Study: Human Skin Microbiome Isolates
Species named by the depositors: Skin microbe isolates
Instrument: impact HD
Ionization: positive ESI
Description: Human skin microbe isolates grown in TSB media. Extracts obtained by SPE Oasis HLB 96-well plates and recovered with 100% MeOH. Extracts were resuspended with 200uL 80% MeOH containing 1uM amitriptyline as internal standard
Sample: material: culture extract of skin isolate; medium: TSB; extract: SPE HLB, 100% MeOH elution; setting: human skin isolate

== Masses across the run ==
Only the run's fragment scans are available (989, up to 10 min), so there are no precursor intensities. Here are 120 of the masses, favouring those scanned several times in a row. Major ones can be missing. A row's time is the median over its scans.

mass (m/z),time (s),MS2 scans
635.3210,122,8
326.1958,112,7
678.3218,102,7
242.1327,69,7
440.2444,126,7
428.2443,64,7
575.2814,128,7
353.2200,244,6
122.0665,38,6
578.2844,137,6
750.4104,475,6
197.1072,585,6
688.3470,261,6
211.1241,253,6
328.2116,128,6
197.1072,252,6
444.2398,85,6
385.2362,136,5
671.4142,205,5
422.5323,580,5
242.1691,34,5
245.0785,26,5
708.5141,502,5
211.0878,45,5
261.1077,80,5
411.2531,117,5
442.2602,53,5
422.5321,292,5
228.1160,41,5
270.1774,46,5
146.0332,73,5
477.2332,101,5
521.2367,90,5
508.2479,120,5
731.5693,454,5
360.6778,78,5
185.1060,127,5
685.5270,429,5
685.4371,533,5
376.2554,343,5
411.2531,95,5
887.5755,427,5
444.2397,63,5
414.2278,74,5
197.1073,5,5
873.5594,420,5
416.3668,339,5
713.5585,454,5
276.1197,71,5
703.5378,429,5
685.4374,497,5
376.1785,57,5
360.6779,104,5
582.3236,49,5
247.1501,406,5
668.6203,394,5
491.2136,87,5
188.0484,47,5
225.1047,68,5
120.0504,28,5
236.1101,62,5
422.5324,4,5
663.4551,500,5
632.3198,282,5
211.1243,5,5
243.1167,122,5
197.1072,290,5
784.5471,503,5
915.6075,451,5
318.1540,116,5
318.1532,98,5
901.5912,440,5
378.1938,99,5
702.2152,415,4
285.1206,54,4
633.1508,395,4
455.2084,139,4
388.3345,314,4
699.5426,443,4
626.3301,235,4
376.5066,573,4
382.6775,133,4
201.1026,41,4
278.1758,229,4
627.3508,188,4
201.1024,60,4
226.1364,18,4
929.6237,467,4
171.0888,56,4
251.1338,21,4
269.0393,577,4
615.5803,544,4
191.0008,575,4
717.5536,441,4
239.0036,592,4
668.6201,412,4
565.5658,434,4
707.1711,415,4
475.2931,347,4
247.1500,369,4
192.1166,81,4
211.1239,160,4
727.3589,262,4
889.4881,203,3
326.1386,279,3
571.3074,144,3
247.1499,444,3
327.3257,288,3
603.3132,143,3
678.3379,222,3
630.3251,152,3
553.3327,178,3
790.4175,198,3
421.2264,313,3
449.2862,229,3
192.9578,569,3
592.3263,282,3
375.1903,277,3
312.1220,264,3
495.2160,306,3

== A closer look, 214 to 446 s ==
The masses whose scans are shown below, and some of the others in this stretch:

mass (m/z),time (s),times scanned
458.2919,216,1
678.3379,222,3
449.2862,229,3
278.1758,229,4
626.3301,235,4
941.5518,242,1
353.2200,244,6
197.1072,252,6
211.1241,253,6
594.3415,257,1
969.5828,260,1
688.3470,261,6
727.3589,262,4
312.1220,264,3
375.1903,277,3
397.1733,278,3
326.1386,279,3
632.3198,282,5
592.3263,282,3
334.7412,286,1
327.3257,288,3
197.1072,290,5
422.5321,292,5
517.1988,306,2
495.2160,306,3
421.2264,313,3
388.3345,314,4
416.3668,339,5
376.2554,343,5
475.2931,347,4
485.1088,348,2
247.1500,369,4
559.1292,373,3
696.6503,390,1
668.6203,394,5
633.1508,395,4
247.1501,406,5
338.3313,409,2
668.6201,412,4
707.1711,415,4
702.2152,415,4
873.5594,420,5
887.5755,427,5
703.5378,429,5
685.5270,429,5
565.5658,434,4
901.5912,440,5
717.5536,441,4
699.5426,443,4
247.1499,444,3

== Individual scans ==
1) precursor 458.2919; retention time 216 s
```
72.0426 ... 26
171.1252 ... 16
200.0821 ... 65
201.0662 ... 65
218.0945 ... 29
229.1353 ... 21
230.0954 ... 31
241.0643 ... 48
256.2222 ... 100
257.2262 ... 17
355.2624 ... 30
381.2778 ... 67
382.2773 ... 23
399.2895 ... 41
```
Unknown.

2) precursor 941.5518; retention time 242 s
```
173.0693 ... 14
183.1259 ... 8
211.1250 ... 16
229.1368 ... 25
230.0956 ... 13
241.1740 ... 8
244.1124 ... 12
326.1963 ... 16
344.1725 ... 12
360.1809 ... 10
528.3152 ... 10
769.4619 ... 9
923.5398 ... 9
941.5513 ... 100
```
Neutral losses: H2O to 923.5398.

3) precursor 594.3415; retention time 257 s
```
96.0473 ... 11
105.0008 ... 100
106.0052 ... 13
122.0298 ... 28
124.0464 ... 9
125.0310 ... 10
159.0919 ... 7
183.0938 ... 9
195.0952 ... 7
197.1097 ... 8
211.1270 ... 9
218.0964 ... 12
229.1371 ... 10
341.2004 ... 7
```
Low-mass fragments fit 159.0919 C10H11N2+.

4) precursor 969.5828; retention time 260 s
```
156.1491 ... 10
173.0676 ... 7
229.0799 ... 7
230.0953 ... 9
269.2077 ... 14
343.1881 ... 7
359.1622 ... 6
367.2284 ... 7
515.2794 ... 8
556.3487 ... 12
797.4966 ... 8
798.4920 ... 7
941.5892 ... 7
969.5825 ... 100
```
Low-mass fragments fit 156.1491 C8H18N3+.

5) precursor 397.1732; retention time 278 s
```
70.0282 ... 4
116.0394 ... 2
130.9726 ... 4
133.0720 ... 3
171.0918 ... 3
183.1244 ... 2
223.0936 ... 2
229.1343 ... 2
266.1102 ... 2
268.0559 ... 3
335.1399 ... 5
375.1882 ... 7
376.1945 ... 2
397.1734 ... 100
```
Ion formula probably C20H26N2NaO5+. A better scan would help confirm this.

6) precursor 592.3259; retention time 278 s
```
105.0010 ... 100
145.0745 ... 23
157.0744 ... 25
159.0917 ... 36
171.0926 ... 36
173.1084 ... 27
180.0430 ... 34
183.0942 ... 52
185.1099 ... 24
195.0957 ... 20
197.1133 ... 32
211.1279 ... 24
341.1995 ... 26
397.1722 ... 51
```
Low-mass fragments fit 159.0917 C10H11N2+. Commonly read as 159.0917 (tryptophan immonium), though other structures fit.

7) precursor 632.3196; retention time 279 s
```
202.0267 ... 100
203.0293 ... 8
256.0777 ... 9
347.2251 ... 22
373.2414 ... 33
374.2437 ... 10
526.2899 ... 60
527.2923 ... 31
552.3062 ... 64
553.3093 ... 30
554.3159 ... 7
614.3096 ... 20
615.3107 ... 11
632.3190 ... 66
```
Not annotated.

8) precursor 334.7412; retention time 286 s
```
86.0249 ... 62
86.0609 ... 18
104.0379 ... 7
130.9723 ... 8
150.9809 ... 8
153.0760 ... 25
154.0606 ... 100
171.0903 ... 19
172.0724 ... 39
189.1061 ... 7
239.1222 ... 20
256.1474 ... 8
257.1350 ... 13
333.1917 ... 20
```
No annotation.

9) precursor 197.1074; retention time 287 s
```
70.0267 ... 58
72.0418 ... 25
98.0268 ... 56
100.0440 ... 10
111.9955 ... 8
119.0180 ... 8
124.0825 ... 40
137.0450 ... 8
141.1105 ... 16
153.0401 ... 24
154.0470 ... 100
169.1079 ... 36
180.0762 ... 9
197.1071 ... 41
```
Unknown.

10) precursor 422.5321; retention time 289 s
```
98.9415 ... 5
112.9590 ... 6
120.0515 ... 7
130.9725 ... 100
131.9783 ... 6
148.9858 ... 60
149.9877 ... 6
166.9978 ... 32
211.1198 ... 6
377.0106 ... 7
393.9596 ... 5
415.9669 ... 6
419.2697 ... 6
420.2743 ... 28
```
Reads as inorganic or metal-containing ion. Confidence 0.80.

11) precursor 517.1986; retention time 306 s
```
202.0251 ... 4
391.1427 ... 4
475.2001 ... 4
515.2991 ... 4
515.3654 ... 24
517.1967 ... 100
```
Ion formula probably C29H29N2O7+.

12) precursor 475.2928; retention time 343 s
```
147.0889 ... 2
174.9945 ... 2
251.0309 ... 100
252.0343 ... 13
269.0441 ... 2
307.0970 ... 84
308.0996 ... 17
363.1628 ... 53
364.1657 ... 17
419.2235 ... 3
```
Ion formula probably C26H35N8O+. This ion alone may not settle the call. Some main peaks are unassigned, so the spectrum may be mixed.

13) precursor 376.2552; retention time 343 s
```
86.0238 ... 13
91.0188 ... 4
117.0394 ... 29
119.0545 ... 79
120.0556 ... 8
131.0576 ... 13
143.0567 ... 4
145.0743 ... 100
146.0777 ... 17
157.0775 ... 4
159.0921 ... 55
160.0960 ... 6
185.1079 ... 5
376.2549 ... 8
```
Low-mass fragments fit 159.0921 C10H11N2+, 86.0238 C3H4NO2+. Commonly read as 159.0921 (tryptophan immonium), though other structures fit.

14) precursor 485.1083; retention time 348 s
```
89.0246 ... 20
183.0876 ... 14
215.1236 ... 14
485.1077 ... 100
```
Reads as siloxane background ion. A better scan would help confirm this. Confidence 0.93.

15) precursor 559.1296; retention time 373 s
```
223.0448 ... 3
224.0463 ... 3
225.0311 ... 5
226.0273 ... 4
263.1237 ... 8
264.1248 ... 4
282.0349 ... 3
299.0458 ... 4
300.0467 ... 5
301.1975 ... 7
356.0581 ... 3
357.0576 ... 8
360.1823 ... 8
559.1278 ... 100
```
Ion formula probably C26H25ClN6NaO3S+. A better scan would help confirm this. Confidence 0.69.
Structure candidates for C26H25ClN6O3S [M+Na]+, most likely first: N#CCCN(C1CCCC1)S(=O)(=O)c1ccc(Nc2ncc3c(n2)-c2ccc(Cl)cc2NC(=O)C3)cc1 8%; [C-]#[N+]CCN(C1CCCC1)S(=O)(=O)c1ccc(Nc2ncc3c(n2)-c2ccc(Cl)cc2NC(=O)C3)cc1 3%; other 89%
Fragment ions: 360.1823 = C21H22N5O+; 559.1278 = C26H25ClN6NaO3S+ precursor

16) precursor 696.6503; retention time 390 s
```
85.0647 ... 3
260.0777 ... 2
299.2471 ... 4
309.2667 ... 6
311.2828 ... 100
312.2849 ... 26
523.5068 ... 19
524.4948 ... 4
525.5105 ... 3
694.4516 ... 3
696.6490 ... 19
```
Tentative formulas, best first: C43H86NO5+ 0.63. The first would be C43H82O5 as [M+NH4]+.

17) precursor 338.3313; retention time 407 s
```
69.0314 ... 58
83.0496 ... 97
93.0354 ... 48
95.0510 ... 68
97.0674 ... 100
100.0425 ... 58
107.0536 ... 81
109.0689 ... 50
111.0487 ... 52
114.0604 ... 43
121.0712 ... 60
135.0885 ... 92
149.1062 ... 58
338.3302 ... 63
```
Low-mass fragments fit 83.0496 C5H7O+.

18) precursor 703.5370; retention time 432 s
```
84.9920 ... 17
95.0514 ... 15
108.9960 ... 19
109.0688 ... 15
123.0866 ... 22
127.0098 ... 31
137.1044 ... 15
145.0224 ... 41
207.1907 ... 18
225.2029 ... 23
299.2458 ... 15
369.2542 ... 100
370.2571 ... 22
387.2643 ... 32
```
No annotation.

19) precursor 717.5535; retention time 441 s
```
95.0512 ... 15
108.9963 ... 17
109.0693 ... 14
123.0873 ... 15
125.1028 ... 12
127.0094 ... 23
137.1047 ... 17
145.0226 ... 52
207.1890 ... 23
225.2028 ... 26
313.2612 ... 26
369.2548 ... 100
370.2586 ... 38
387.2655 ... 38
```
Unassigned.

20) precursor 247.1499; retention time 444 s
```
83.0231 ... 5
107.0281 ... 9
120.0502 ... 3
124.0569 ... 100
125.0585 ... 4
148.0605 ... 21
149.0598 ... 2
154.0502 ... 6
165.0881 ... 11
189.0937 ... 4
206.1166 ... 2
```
Unknown.

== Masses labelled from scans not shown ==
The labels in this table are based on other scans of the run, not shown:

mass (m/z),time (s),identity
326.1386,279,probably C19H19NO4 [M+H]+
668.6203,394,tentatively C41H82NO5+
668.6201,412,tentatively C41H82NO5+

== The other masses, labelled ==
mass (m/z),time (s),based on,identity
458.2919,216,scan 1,unassigned
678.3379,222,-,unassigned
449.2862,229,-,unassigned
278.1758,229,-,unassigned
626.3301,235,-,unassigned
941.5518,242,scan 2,unassigned
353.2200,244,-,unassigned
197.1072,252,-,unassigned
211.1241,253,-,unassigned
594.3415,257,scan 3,unassigned
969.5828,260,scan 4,unassigned
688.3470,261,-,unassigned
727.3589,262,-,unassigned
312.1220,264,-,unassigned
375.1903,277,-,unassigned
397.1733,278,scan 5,tentatively C20H26N2NaO5+
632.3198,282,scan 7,unassigned
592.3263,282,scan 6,unassigned
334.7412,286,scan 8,unassigned
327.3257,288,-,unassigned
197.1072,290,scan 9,unassigned
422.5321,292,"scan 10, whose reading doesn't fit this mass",unassigned
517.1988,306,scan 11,tentatively C29H29N2O7+
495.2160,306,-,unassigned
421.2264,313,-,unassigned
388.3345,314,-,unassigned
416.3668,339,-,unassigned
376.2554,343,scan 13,unassigned
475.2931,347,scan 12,tentatively C26H35N8O+ (the spectrum may be mixed)
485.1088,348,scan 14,probably a siloxane background ion
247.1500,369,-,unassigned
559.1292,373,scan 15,tentatively C26H25ClN6NaO3S+
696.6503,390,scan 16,unassigned
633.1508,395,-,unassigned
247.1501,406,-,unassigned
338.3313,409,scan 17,unassigned
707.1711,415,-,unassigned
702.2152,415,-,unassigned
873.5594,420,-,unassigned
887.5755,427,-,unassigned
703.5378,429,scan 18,unassigned
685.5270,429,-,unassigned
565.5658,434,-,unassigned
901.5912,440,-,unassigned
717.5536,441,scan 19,unassigned
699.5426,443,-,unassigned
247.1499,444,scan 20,unassigned